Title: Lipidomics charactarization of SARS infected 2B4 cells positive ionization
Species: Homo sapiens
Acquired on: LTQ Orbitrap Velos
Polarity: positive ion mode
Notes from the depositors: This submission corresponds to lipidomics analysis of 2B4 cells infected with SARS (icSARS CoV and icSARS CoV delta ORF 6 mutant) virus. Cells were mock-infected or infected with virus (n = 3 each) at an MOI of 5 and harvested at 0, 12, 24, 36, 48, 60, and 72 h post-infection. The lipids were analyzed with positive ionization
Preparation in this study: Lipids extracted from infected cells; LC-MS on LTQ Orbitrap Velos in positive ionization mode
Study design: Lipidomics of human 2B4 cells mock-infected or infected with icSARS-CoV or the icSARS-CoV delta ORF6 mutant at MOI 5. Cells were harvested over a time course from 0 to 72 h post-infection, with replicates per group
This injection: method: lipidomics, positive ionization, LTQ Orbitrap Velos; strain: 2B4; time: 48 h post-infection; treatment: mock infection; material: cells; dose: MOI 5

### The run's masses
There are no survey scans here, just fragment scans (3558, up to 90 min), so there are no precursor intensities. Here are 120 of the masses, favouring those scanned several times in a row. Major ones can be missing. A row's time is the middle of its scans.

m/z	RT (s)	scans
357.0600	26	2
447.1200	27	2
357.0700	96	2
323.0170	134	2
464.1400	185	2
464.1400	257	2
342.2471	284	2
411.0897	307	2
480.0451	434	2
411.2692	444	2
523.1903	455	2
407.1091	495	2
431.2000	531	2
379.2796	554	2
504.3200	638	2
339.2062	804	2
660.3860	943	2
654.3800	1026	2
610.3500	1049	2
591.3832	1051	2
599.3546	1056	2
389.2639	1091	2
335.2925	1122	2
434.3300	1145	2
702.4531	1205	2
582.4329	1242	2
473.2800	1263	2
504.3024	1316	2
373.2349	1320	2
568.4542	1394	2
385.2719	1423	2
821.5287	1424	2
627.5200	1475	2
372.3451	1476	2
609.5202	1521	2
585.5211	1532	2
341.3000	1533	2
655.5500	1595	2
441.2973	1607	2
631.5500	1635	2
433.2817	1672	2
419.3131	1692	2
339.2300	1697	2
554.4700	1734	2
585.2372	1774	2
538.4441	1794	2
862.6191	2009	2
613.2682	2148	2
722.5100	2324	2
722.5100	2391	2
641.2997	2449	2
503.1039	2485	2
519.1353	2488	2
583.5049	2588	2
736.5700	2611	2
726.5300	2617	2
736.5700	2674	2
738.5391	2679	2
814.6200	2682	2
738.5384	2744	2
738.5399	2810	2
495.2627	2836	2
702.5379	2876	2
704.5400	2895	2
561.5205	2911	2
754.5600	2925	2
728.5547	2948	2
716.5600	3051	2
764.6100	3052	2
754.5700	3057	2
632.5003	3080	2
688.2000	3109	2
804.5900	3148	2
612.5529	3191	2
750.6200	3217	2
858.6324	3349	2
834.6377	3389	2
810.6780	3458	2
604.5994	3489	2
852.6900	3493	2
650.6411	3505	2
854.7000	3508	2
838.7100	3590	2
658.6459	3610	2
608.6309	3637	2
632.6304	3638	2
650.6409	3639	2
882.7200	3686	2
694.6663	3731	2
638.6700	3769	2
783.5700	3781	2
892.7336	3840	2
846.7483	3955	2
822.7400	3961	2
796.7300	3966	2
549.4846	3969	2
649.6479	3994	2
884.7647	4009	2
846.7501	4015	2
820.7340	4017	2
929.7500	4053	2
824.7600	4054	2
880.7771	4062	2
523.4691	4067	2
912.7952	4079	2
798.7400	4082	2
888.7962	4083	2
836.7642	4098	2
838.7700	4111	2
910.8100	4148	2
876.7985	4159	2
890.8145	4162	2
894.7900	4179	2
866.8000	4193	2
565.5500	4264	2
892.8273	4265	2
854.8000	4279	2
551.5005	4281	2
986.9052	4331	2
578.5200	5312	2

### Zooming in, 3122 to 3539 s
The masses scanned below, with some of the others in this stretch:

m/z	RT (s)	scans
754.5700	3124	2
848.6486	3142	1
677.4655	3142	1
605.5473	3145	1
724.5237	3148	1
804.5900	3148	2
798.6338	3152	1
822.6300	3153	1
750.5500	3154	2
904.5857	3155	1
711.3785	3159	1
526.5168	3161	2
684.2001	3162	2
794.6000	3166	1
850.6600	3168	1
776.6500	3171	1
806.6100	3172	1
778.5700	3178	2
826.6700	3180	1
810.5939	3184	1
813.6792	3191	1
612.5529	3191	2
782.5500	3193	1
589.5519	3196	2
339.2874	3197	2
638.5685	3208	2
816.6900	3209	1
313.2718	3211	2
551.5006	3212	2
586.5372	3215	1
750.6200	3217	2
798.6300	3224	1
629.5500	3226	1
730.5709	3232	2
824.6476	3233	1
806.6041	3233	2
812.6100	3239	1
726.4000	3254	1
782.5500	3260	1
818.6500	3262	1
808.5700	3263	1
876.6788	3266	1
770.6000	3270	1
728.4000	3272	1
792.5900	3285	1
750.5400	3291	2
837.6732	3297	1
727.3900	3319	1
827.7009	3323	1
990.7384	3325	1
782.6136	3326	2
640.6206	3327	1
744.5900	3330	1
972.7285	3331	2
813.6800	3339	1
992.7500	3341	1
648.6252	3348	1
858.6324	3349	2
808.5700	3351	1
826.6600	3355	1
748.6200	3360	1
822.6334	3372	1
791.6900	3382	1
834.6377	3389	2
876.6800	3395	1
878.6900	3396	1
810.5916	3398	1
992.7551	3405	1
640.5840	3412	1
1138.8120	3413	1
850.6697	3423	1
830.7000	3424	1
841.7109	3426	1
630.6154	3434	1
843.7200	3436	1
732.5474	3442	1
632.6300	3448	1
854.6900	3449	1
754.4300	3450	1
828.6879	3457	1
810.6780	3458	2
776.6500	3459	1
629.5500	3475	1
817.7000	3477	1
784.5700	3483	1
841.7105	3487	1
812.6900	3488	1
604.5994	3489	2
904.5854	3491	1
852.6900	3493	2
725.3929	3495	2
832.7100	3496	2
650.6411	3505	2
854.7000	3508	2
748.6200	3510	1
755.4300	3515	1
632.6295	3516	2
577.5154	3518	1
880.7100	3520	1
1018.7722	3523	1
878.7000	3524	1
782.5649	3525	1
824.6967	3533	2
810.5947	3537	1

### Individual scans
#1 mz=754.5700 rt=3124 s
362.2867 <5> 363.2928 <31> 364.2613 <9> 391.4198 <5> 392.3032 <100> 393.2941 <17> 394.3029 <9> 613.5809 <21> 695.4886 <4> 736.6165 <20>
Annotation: Ion formula probably C43H81NO7P+.
Fragment ions: m/z 364.2613 C25H34NO+

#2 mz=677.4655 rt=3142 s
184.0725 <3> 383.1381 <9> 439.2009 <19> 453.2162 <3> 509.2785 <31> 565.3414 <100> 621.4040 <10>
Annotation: Ion formula probably C43H66O4P+.
Fragment ions: m/z 621.4040 C39H58O4P+ (C4H8 lost) | m/z 565.3414 C35H50O4P+ | m/z 509.2785 C31H42O4P+ | m/z 439.2009 C26H32O4P+ | m/z 383.1381 C22H24O4P+

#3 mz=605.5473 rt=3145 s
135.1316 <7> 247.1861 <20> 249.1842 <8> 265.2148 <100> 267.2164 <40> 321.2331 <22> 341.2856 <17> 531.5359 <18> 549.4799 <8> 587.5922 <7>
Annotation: Ion formula C39H73O4+; adduct and structure open. A better scan would help confirm this.

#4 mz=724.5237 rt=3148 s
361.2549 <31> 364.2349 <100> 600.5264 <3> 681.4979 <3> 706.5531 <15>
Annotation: Ion formula probably C41H75NO7P+. Class: Glycerophospholipids. A better scan would help confirm this.

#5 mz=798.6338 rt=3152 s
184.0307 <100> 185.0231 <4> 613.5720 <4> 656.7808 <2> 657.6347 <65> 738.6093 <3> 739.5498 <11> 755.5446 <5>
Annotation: Ion formula probably C46H89NO7P+.

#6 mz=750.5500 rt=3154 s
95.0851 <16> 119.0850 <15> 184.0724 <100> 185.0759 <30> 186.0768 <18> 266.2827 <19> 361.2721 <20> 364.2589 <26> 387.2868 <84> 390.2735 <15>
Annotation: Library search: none. Formula: undetermined. Fragments with one fitting formula: 119.0850 C9H11+, 95.0851 C7H11+.

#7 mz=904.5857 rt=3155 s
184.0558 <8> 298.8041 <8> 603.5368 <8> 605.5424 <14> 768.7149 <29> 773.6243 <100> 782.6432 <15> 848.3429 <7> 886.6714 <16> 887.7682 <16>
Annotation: Ion formula probably C47H87NO13P+. A better scan would help confirm this. Some main peaks are unassigned, so the spectrum may be mixed.

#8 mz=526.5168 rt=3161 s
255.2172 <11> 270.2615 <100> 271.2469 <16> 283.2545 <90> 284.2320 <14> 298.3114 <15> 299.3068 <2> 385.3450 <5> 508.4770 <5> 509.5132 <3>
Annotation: Ion formula C33H68NO3+; adduct and structure open. A better scan would help confirm this.

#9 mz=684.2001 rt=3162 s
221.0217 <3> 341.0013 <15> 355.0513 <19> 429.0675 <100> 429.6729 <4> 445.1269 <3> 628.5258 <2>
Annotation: Likely siloxane background ion. A better scan would help confirm this.

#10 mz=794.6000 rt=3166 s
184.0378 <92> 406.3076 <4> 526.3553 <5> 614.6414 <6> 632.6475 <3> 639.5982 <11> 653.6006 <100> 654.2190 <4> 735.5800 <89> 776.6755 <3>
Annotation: Ion formula probably C46H85NO7P+. Class: Glycerophospholipids.
Fragment ions: m/z 184.0378 C11H6NO2+

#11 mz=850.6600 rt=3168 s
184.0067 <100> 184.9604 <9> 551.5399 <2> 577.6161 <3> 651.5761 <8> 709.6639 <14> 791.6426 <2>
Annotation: A weak lead: PC 42:3, C50H94NO8P, [M+H-H2O]+. A better scan would help confirm this.

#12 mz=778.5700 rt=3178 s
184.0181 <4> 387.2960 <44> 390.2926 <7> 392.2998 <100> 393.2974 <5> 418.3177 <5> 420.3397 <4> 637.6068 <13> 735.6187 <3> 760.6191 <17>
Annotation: Ion formula C45H81NO7P+; adduct and structure open. A better scan would help confirm this.

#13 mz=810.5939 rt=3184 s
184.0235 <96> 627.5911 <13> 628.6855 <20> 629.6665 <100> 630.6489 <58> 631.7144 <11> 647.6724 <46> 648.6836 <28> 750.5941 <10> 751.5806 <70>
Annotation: Ion formula probably C46H85NO8P+. A better scan would help confirm this.

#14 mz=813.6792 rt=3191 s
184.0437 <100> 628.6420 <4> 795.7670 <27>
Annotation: Ion formula probably C47H94N2O6P+. A better scan would help confirm this.

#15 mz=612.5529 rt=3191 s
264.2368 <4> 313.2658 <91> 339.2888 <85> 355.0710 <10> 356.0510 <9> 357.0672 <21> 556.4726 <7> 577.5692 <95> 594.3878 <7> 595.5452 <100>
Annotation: Ion formula C37H74NO5+; adduct and structure open. Some main peaks are unassigned, so the spectrum may be mixed.

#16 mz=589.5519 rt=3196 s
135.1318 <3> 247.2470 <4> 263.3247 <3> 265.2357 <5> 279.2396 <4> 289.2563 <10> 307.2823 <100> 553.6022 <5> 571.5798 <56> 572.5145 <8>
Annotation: Ion formula C39H73O3+; adduct and structure open. A better scan would help confirm this. Some main peaks are unassigned, so the spectrum may be mixed.

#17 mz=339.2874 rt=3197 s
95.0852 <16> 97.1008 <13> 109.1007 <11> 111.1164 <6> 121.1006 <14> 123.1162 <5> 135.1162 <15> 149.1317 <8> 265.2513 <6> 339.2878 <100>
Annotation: Likely formula C21H40O4 ([M+H-H2O]+, ion C21H39O3+).
Fragment ions: m/z 339.2878 C21H39O3+ (precursor) | m/z 265.2513 C18H33O+ (C3H6O2 lost) | m/z 149.1317 C11H17+ | m/z 135.1162 C10H15+ | m/z 123.1162 C9H15+ | m/z 121.1006 C9H13+ | m/z 111.1164 C8H15+ | m/z 109.1007 C8H13+ | m/z 97.1008 C7H13+ | m/z 95.0852 C7H11+

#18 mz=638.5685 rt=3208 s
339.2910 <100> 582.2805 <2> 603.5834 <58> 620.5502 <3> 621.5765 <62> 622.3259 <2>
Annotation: Ion formula C39H76NO5+; adduct and structure open. Some main peaks are unassigned, so the spectrum may be mixed.

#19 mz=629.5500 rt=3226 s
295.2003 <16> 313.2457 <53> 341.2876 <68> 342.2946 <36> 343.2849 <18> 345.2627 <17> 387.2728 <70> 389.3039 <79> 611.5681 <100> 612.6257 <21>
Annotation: Ion formula probably C41H73O4+. A better scan would help confirm this. Some main peaks are unassigned, so the spectrum may be mixed.

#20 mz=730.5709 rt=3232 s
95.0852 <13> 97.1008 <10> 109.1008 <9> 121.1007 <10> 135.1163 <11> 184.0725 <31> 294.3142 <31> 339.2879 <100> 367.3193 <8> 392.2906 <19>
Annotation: Ion formula C41H81NO7P+; adduct and structure open. Class: Glycerophospholipids.
Fragment ions: m/z 392.2906 C20H43NO4P+ | m/z 367.3193 C23H43O3+ | m/z 339.2879 C21H39O3+ | m/z 294.3142 C20H40N+ | m/z 184.0725 C5H15NO4P+ | m/z 135.1163 C10H15+ | m/z 121.1007 C9H13+ | m/z 109.1008 C8H13+ | m/z 97.1008 C7H13+ | m/z 95.0852 C7H11+

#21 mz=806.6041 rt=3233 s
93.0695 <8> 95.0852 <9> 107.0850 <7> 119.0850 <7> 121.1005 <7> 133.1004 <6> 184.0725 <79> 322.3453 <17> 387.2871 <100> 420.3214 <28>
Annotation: Ion formula C47H85NO7P+; adduct and structure open. Class: Glycerophospholipids.
Fragment ions: m/z 420.3214 C22H47NO4P+ | m/z 387.2871 C25H39O3+ | m/z 322.3453 C22H44N+ | m/z 184.0725 C5H15NO4P+ | m/z 133.1004 C10H13+ | m/z 121.1005 C9H13+ | m/z 119.0850 C9H11+ | m/z 107.0850 C8H11+ | m/z 95.0852 C7H11+ | m/z 93.0695 C7H9+

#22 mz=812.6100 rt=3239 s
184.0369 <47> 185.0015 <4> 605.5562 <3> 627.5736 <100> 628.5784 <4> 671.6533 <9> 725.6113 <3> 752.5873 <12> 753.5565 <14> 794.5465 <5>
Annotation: Ion formula probably C46H87NO8P+. A better scan would help confirm this.

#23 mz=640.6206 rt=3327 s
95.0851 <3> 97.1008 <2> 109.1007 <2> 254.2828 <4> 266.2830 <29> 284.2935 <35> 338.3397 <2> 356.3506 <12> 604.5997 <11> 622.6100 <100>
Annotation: Lipid Cer 40:0;O3 (C40H81NO4, [M+H]+), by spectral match. Belongs to ceramide.
Fragment ions: m/z 622.6100 C40H80NO3+ (H2O lost) | m/z 604.5997 C40H78NO2+ (2 H2O lost) | m/z 356.3506 C22H46NO2+ | m/z 338.3397 C22H44NO+ | m/z 284.2935 C18H38NO+ | m/z 266.2830 C18H36N+ | m/z 254.2828 C17H36N+ | m/z 109.1007 C8H13+ | m/z 97.1008 C7H13+ | m/z 95.0851 C7H11+

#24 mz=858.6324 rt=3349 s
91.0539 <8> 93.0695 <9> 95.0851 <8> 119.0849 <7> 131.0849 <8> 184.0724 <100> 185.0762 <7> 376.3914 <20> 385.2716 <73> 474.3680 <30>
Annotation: Ion formula C51H89NO7P+; adduct and structure open. Class: Glycerophospholipids.
Fragment ions: m/z 474.3680 C26H53NO4P+ | m/z 385.2716 C25H37O3+ | m/z 376.3914 C26H50N+ | m/z 184.0724 C5H15NO4P+ | m/z 131.0849 C10H11+ | m/z 119.0849 C9H11+ | m/z 95.0851 C7H11+ | m/z 93.0695 C7H9+ | m/z 91.0539 C7H7+

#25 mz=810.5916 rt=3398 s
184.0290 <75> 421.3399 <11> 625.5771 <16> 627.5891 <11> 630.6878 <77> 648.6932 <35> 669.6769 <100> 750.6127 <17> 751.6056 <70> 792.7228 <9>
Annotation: Ion formula probably C44H86NNaO8P+. Another ion of the same compound would help confirm this.

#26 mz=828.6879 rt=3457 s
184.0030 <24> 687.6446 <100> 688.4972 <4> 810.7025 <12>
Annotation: Ion formula probably C48H94NO9+. Another ion of the same compound would help confirm this.
Fragment ions: m/z 687.6446 C42H87O6+

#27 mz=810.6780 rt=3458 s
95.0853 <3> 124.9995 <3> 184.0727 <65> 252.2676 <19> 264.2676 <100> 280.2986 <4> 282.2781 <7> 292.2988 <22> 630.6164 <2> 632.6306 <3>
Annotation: Level 3: HexCer 18:1;O2/24:1 | C48H91NO8 | [M+H]+.
Fragment ions: m/z 292.2988 C20H38N+ | m/z 282.2781 C18H36NO+ | m/z 280.2986 C19H38N+ | m/z 264.2676 C18H34N+ | m/z 252.2676 C17H34N+

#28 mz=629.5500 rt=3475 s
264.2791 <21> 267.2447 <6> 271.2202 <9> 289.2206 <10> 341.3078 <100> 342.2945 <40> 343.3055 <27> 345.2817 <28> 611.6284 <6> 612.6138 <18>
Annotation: Ion formula probably C41H73O4+. A better scan would help confirm this.

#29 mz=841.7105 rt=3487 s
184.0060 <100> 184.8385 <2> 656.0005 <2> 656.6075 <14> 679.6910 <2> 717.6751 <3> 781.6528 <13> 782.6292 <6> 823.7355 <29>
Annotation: A weak lead: SM 44:2;O2, C49H97N2O6P, [M+H]+. A better scan would help confirm this.
Fragment ions: m/z 781.6528 C46H90N2O5P+ (C3H8O lost) | m/z 656.6075 C40H83NO3P+

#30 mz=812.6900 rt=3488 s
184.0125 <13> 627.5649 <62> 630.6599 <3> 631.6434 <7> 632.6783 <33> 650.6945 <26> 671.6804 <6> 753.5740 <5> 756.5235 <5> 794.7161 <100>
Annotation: Ion formula probably C48H94NO8+.

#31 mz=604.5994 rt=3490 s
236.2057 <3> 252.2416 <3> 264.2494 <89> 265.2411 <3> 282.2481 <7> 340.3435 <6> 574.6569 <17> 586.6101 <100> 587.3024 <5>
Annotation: Ion formula probably C40H78NO2+. A better scan would help confirm this. Some main peaks are unassigned, so the spectrum may be mixed.

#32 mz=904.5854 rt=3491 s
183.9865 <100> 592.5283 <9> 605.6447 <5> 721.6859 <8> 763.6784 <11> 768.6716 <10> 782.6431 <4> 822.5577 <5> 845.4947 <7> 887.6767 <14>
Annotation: Ion formula probably C47H87NO13P+. A better scan would help confirm this.
Fragment ions: m/z 592.5283 C37H70NO4+

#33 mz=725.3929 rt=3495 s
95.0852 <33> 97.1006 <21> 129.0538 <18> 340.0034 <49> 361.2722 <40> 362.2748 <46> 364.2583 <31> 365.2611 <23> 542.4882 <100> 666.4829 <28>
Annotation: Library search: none. Formula: undetermined. Fragments with one fitting formula: 129.0538 C6H9O3+, 97.1006 C7H13+, 95.0852 C7H11+.

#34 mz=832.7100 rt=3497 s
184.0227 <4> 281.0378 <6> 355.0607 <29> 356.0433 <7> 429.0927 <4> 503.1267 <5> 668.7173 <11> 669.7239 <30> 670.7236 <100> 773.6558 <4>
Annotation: Ion formula probably C48H96NO9+. What was isolated is the M+2 isotope of that ion.

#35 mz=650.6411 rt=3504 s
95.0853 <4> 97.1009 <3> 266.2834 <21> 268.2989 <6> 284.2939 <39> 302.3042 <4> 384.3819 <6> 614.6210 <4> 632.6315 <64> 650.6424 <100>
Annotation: A weak lead: Cer 42:1;O2, C42H83NO3, [M+H]+.
Fragment ions: m/z 650.6424 C42H84NO3+ (precursor) | m/z 632.6315 C42H82NO2+ (H2O lost) | m/z 614.6210 C42H80NO+ (2 H2O lost) | m/z 384.3819 C24H50NO2+ | m/z 302.3042 C18H40NO2+ | m/z 284.2939 C18H38NO+ | m/z 268.2989 C18H38N+ | m/z 266.2834 C18H36N+ | m/z 97.1009 C7H13+ | m/z 95.0853 C7H11+

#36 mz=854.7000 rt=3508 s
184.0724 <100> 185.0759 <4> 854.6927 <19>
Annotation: Likely formula C50H96NO7P ([M+H]+, ion C50H97NO7P+).
Fragment ions: m/z 854.6927 C50H97NO7P+ (precursor) | m/z 184.0724 C5H15NO4P+

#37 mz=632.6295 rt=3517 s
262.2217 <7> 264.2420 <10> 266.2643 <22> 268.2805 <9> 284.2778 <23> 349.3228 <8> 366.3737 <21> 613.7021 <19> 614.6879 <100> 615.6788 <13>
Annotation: Ion formula probably C42H82NO2+. A better scan would help confirm this.

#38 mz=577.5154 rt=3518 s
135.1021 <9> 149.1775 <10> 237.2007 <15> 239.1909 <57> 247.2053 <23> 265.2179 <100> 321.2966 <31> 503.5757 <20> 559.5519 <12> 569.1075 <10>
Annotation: Ion formula probably C37H69O4+.

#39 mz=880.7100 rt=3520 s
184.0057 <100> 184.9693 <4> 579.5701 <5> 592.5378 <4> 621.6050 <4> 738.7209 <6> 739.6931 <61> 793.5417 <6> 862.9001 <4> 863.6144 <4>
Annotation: Ion formula probably C52H99NO7P+. A better scan would help confirm this.
Fragment ions: m/z 739.6931 C50H91O3+ | m/z 579.5701 C38H75O3+

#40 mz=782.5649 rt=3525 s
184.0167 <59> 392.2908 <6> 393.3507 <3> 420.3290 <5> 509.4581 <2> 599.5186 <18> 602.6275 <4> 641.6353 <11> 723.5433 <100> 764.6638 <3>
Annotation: Ion formula probably C42H82NNaO8P+. A better scan would help confirm this. Some main peaks are unassigned, so the spectrum may be mixed.

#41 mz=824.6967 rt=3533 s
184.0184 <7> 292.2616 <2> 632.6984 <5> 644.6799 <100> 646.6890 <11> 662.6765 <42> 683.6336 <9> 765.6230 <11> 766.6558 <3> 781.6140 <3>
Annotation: Probably HexCer 43:2;O2, C49H93NO8, as [M+H]+. A better scan would help confirm this.
Fragment ions: m/z 765.6230 C46H85O8+ (C3H9N lost) | m/z 662.6765 C44H88NO2+

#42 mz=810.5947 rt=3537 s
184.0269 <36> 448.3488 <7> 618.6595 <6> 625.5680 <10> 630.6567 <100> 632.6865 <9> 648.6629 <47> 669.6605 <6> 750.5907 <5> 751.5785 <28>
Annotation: Ion formula probably C46H85NO8P+. A better scan would help confirm this.

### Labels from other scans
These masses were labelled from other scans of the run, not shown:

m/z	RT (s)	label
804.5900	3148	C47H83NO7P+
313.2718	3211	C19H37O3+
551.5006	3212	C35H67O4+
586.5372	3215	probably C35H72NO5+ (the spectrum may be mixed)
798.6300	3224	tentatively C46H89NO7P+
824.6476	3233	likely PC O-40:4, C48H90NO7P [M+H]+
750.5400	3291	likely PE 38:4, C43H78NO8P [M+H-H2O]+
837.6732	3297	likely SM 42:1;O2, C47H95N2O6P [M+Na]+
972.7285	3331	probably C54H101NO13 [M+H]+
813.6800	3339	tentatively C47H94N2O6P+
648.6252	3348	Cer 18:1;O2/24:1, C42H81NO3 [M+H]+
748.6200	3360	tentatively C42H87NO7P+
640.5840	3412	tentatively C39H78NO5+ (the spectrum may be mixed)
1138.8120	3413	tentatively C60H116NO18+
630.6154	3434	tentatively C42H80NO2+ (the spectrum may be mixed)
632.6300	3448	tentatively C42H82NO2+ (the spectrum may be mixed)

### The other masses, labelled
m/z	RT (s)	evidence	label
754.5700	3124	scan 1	tentatively C43H81NO7P+
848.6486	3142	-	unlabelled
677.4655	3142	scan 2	tentatively C43H66O4P+
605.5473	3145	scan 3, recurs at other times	probably C39H73O4+ (perhaps background, or a peak's tail)
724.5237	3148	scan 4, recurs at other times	tentatively C41H75NO7P+ (perhaps background, or a peak's tail)
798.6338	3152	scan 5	tentatively C46H89NO7P+
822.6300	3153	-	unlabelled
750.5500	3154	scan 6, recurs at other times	unlabelled (perhaps background, or a peak's tail)
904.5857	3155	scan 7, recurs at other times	tentatively C47H87NO13P+ (the spectrum may be mixed) (perhaps background, or a peak's tail)
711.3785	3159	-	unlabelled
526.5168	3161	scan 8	probably C33H68NO3+
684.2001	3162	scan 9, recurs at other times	probably a siloxane background ion (perhaps background, or a peak's tail)
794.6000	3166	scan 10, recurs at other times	tentatively C46H85NO7P+ (perhaps background, or a peak's tail)
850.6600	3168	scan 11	tentatively PC 42:3, C50H94NO8P [M+H-H2O]+
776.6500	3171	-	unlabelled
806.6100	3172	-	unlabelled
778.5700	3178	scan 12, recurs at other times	probably C45H81NO7P+ (perhaps background, or a peak's tail)
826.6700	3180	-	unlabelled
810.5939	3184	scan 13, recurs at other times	tentatively C46H85NO8P+ (perhaps background, or a peak's tail)
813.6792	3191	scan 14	tentatively C47H94N2O6P+
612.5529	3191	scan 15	probably C37H74NO5+ (the spectrum may be mixed)
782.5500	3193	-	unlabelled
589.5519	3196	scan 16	probably C39H73O3+ (the spectrum may be mixed)
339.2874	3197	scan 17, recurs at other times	probably C21H40O4 [M+H-H2O]+ (perhaps background, or a peak's tail)
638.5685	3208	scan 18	probably C39H76NO5+ (the spectrum may be mixed)
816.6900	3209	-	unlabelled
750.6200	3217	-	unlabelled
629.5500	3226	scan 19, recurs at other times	tentatively C41H73O4+ (the spectrum may be mixed) (perhaps background, or a peak's tail)
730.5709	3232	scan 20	C41H81NO7P+
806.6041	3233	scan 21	C47H85NO7P+
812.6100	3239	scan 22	tentatively C46H87NO8P+
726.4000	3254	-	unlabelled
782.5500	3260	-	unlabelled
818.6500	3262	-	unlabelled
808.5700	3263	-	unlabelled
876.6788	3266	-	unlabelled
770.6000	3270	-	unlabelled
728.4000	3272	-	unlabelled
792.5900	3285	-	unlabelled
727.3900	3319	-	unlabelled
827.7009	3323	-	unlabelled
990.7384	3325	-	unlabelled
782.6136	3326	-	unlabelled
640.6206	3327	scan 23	putatively Cer 40:0;O3, C40H81NO4 [M+H]+
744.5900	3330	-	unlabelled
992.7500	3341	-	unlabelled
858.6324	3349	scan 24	C51H89NO7P+
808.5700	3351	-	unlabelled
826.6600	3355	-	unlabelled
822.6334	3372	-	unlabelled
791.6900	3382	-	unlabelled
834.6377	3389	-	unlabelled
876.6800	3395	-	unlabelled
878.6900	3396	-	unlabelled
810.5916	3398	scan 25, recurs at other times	tentatively C44H86NNaO8P+ (perhaps background, or a peak's tail)
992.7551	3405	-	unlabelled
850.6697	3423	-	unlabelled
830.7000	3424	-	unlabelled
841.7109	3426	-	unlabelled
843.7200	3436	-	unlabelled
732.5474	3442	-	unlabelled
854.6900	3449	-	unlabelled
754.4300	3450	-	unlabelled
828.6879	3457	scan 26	tentatively C48H94NO9+
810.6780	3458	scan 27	HexCer 18:1;O2/24:1, C48H91NO8 [M+H]+
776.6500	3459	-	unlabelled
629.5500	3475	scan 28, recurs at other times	tentatively C41H73O4+ (perhaps background, or a peak's tail)
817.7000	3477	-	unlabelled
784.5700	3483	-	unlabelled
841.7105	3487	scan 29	tentatively SM 44:2;O2, C49H97N2O6P [M+H]+
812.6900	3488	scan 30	tentatively C48H94NO8+
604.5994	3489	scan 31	tentatively C40H78NO2+ (the spectrum may be mixed)
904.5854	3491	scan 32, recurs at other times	tentatively C47H87NO13P+ (perhaps background, or a peak's tail)
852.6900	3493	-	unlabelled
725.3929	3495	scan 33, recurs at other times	unlabelled (perhaps background, or a peak's tail)
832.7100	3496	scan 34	perhaps an isotope peak of C48H96NO9+
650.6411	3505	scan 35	tentatively Cer 42:1;O2, C42H83NO3 [M+H]+
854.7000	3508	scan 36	probably C50H96NO7P [M+H]+
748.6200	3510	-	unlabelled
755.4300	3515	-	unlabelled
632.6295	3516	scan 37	tentatively C42H82NO2+
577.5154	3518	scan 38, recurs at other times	tentatively C37H69O4+ (perhaps background, or a peak's tail)
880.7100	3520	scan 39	tentatively C52H99NO7P+
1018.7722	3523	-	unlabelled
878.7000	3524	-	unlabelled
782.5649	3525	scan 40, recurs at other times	tentatively C42H82NNaO8P+ (the spectrum may be mixed) (perhaps background, or a peak's tail)
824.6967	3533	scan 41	likely HexCer 43:2;O2, C49H93NO8 [M+H]+
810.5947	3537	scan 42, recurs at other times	tentatively C46H85NO8P+ (perhaps background, or a peak's tail)